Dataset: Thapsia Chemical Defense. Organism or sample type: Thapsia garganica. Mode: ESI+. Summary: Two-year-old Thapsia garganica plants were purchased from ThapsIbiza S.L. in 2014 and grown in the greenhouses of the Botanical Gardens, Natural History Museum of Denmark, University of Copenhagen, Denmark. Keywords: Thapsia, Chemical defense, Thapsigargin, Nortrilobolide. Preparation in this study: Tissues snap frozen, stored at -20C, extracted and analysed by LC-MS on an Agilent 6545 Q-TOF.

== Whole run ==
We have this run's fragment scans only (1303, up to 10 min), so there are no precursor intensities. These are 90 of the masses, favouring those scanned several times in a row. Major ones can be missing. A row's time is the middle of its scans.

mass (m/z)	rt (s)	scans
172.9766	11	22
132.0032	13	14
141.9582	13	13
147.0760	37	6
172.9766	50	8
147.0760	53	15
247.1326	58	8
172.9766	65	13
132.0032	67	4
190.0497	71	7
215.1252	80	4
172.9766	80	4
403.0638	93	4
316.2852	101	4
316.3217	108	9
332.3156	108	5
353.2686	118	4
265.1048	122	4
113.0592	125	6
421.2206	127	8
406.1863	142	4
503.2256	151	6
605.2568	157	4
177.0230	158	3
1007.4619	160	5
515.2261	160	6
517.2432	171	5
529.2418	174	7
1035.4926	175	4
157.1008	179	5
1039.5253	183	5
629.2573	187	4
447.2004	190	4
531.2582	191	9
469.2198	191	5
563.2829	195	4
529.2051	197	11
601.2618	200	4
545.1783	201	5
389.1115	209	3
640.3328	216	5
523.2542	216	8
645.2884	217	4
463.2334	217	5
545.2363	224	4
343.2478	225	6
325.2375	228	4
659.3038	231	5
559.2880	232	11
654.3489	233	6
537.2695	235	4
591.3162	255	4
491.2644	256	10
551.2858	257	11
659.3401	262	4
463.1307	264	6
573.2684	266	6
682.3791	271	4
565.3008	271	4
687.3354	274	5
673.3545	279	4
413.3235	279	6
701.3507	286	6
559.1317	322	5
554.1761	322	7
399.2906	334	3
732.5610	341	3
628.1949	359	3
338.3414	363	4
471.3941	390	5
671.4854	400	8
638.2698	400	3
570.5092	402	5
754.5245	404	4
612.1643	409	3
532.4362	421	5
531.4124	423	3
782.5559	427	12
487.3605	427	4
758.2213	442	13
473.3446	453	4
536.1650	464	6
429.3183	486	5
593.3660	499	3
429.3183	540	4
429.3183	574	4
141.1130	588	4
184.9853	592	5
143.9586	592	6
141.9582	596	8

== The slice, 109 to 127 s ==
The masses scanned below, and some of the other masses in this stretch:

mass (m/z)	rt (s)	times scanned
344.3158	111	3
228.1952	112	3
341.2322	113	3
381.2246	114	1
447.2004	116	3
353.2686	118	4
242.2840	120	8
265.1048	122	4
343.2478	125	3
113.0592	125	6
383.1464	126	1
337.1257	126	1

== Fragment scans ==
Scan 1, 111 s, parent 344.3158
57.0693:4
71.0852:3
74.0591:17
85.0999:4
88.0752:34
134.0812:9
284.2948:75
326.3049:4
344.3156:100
C20H42NO3+; most likely C20H41NO3 as [M+H]+. No structure assigned.
Fragment ions: 344.3156: C20H42NO3+ (precursor); 326.3049: C20H40NO2+ loss of H2O; 284.2948: C18H38NO+ loss of C2H4O2; 134.0812: C5H12NO3+; 88.0752: C4H10NO+; 85.0999: C6H13+; 74.0591: C3H8NO+; 71.0852: C5H11+; 57.0693: C4H9+

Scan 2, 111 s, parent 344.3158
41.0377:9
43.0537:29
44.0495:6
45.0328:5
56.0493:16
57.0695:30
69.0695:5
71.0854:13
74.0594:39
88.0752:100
C20H42NO3+; most likely C20H41NO3 as [M+H]+. No structure assigned.
Fragment ions: 88.0752: C4H10NO+; 74.0594: C3H8NO+; 71.0854: C5H11+; 69.0695: C5H9+; 57.0695: C4H9+; 56.0493: C3H6N+; 45.0328: C2H5O+; 44.0495: C2H6N+; 43.0537: C3H7+; 41.0377: C3H5+

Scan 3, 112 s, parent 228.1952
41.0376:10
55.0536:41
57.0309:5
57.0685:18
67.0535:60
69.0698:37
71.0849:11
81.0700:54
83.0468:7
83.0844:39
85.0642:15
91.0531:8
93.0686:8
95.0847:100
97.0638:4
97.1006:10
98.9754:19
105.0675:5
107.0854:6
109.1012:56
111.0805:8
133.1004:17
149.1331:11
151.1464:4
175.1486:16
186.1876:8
Composition C13H26NO2+; not identified further.
Fragment ions: 175.1486: C13H19+ loss of 2 H2O + NH3; 149.1331: C11H17+; 133.1004: C10H13+; 111.0805: C7H11O+; 109.1012: C8H13+; 107.0854: C8H11+; 97.1006: C7H13+; 97.0638: C6H9O+; 95.0847: C7H11+; 93.0686: C7H9+; 91.0531: C7H7+; 85.0642: C5H9O+; 83.0844: C6H11+; 81.0700: C6H9+; 71.0849: C5H11+; 69.0698: C5H9+; 67.0535: C5H7+; 55.0536: C4H7+; 41.0376: C3H5+

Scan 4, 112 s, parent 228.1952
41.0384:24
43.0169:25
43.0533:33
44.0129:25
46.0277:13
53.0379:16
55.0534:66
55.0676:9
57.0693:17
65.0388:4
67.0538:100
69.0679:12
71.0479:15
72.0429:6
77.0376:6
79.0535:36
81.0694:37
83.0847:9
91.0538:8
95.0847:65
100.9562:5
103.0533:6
C13H26NO2+; most likely C13H25NO2 as [M+H]+. No structure assigned.
Fragment ions: 103.0533: C8H7+; 95.0847: C7H11+; 91.0538: C7H7+; 83.0847: C6H11+; 81.0694: C6H9+; 79.0535: C6H7+; 77.0376: C6H5+; 71.0479: C4H7O+; 67.0538: C5H7+; 65.0388: C5H5+; 57.0693: C4H9+; 55.0534: C4H7+; 53.0379: C4H5+; 46.0277: CH4NO+; 44.0129: CH2NO+; 43.0533: C3H7+; 43.0169: C2H3O+; 41.0384: C3H5+

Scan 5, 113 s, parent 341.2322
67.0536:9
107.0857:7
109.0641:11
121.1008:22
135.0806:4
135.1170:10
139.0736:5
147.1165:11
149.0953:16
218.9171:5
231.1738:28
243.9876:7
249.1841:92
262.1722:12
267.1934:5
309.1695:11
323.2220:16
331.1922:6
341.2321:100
C19H33O5+; most likely C19H32O5 as [M+H]+. No structure assigned.
Fragment ions: 341.2321: C19H33O5+ (precursor); 323.2220: C19H31O4+ loss of H2O; 267.1934: C16H27O3+ loss of C3H6O2; 249.1841: C16H25O2+ loss of C3H8O3; 231.1738: C16H23O+; 149.0953: C10H13O+; 147.1165: C11H15+; 135.1170: C10H15+; 135.0806: C9H11O+; 121.1008: C9H13+; 109.0641: C7H9O+; 107.0857: C8H11+; 67.0536: C5H7+

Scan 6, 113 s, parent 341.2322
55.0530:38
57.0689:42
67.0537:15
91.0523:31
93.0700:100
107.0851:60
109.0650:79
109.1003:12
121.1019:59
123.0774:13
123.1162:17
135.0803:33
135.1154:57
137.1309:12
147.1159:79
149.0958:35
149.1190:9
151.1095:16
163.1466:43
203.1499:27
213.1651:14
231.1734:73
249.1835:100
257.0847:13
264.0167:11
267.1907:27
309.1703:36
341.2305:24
Best ion formula, uncertain: C19H33O5+.
Fragment ions: 341.2305: C19H33O5+ (precursor); 249.1835: C16H25O2+ loss of C3H8O3; 231.1734: C16H23O+; 163.1466: C12H19+; 149.0958: C10H13O+; 147.1159: C11H15+; 135.1154: C10H15+; 135.0803: C9H11O+; 123.1162: C9H15+; 121.1019: C9H13+; 109.1003: C8H13+; 109.0650: C7H9O+; 107.0851: C8H11+; 93.0700: C7H9+; 67.0537: C5H7+; 57.0689: C4H9+; 55.0530: C4H7+

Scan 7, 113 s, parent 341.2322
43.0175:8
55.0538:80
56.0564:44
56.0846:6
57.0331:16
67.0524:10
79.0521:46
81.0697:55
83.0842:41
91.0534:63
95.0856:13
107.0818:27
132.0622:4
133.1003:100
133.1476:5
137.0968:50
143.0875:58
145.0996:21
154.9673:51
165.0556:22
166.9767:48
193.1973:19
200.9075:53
Best ion formula, uncertain: C19H33O5+.
Fragment ions: 145.0996: C11H13+; 137.0968: C9H13O+; 133.1003: C10H13+; 95.0856: C7H11+; 91.0534: C7H7+; 83.0842: C6H11+; 81.0697: C6H9+; 57.0331: C3H5O+; 55.0538: C4H7+; 43.0175: C2H3O+

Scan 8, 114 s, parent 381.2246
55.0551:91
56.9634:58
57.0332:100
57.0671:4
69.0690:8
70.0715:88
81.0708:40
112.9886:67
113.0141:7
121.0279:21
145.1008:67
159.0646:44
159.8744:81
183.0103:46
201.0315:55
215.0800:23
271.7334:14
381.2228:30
Fragments with one fitting formula: 145.1008 C11H13+, 81.0708 C6H9+, 69.0690 C5H9+, 57.0332 C3H5O+, 55.0551 C4H7+. Formula: undetermined. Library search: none.

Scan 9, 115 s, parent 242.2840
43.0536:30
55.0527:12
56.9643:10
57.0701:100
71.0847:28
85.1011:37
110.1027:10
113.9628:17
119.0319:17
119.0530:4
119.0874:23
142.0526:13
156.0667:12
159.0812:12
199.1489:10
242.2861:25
Composition C16H36N+; not identified further. Likely class: Organonitrogen compounds. A better scan would help confirm this.
Fragment ions: 242.2861: C16H36N+ (precursor); 85.1011: C6H13+; 71.0847: C5H11+; 57.0701: C4H9+; 43.0536: C3H7+

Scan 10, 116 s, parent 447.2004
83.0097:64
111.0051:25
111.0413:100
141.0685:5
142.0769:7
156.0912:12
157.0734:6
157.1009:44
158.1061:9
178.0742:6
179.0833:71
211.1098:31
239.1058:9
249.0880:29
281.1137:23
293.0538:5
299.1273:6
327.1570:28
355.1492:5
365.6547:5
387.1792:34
Best ion formula, uncertain: C24H31O8+. A better scan would help confirm this. Some main peaks are unassigned, so the spectrum may be mixed.

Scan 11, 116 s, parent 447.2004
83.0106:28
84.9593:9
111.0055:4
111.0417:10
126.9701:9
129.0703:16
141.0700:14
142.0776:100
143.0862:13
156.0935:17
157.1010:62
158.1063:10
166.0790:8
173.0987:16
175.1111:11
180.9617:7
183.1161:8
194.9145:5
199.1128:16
Best ion formula, uncertain: C24H31O8+.
Fragment ions: 183.1161: C14H15+; 175.1111: C12H15O+; 157.1010: C12H13+; 156.0935: C12H12+•; 143.0862: C11H11+; 142.0776: C11H10+•; 141.0700: C11H9+; 129.0703: C10H9+

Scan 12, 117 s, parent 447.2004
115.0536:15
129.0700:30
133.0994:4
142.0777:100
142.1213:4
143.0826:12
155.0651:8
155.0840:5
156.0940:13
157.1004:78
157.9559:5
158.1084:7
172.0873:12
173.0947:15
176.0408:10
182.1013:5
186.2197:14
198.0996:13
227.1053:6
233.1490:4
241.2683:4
C24H31O8+; most likely C24H30O8 as [M+H]+. No structure assigned.
Fragment ions: 227.1053: C15H15O2+; 173.0947: C12H13O+; 172.0873: C12H12O+•; 157.1004: C12H13+; 156.0940: C12H12+•; 155.0840: C12H11+; 142.0777: C11H10+•; 129.0700: C10H9+; 115.0536: C9H7+

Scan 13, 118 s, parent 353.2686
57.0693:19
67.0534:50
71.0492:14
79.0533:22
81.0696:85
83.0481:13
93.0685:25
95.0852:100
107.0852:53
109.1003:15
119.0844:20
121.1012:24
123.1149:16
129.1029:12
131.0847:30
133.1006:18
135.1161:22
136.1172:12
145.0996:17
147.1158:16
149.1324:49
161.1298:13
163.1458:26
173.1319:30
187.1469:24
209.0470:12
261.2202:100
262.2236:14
Level 3: C21H36O4 | [M+H]+ | MG 18:3 or isomer. Double-bond position and branching are not determined.
Fragment ions: 261.2202: C18H29O+ loss of C3H8O3; 187.1469: C14H19+; 173.1319: C13H17+; 149.1324: C11H17+; 147.1158: C11H15+; 145.0996: C11H13+; 135.1161: C10H15+; 133.1006: C10H13+; 131.0847: C10H11+; 121.1012: C9H13+; 119.0844: C9H11+; 109.1003: C8H13+; 107.0852: C8H11+; 95.0852: C7H11+; 93.0685: C7H9+; 81.0696: C6H9+; 79.0533: C6H7+; 71.0492: C4H7O+; 67.0534: C5H7+; 57.0693: C4H9+

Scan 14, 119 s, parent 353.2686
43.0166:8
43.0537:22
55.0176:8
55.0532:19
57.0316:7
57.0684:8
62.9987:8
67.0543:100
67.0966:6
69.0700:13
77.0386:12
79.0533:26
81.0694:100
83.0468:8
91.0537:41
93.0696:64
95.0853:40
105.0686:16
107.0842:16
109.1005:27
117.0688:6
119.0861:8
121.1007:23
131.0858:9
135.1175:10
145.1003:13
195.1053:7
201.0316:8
Probably MG 18:3, C21H36O4, as [M+H]+.
Fragment ions: 145.1003: C11H13+; 135.1175: C10H15+; 131.0858: C10H11+; 121.1007: C9H13+; 119.0861: C9H11+; 117.0688: C9H9+; 109.1005: C8H13+; 107.0842: C8H11+; 105.0686: C8H9+; 95.0853: C7H11+; 93.0696: C7H9+; 91.0537: C7H7+; 81.0694: C6H9+; 79.0533: C6H7+; 77.0386: C6H5+; 69.0700: C5H9+; 67.0543: C5H7+; 55.0532: C4H7+; 55.0176: C3H3O+; 43.0537: C3H7+; 43.0166: C2H3O+

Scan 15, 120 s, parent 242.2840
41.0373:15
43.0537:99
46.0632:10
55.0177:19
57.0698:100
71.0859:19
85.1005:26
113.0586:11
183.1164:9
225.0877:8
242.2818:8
Composition C16H36N+; not identified further. Likely class: Organonitrogen compounds.
Fragment ions: 242.2818: C16H36N+ (precursor); 85.1005: C6H13+; 71.0859: C5H11+; 57.0698: C4H9+; 43.0537: C3H7+; 41.0373: C3H5+

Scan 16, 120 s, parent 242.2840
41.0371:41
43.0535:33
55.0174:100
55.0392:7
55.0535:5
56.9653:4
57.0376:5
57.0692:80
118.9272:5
Composition C16H36N+; not identified further. A better scan would help confirm this.

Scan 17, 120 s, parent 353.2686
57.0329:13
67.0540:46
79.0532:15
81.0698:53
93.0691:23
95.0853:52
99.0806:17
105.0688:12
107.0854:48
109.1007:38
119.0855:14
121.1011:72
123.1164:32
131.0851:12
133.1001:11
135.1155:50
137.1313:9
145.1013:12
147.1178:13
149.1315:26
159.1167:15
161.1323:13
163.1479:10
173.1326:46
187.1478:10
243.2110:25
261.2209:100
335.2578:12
A weak lead: MG 18:3, C21H36O4, [M+H]+.
Fragment ions: 335.2578: C21H35O3+ loss of H2O; 261.2209: C18H29O+ loss of C3H8O3; 243.2110: C18H27+; 187.1478: C14H19+; 173.1326: C13H17+; 163.1479: C12H19+; 161.1323: C12H17+; 159.1167: C12H15+; 149.1315: C11H17+; 145.1013: C11H13+; 137.1313: C10H17+; 135.1155: C10H15+; 133.1001: C10H13+; 131.0851: C10H11+; 123.1164: C9H15+; 121.1011: C9H13+; 119.0855: C9H11+; 109.1007: C8H13+; 107.0854: C8H11+; 105.0688: C8H9+; 99.0806: C6H11O+; 95.0853: C7H11+; 93.0691: C7H9+; 81.0698: C6H9+; 79.0532: C6H7+; 67.0540: C5H7+; 57.0329: C3H5O+

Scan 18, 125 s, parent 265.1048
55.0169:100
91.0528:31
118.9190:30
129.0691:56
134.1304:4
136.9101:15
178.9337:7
Best ion formula, uncertain: C12H18NaO5+.
Structure candidates for C12H18O5 [M+Na]+, most likely first: 1-(2-prop-2-enoyloxypropoxy)propan-2-yl prop-2-enoate, C=CC(=O)OC(C)COCC(C)OC(=O)C=C (12%); none of these (88%)
Fragment ions: 129.0691: C10H9+; 91.0528: C7H7+; 55.0169: C3H3O+

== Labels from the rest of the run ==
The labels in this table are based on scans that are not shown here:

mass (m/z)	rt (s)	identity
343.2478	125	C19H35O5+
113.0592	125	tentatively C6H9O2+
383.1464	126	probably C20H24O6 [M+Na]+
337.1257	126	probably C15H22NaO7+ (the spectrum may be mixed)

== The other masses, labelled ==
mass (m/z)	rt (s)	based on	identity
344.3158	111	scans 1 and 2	probably C20H41NO3 [M+H]+
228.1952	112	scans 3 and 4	probably C13H25NO2 [M+H]+
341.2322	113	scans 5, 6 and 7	probably C19H32O5 [M+H]+
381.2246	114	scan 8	not assigned
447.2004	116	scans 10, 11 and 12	probably C24H30O8 [M+H]+
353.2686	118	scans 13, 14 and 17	likely MG 18:3, C21H36O4 [M+H]+
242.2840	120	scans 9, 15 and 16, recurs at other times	probably C16H36N+ (perhaps background, or a peak's tail)
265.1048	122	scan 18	tentatively C12H18NaO5+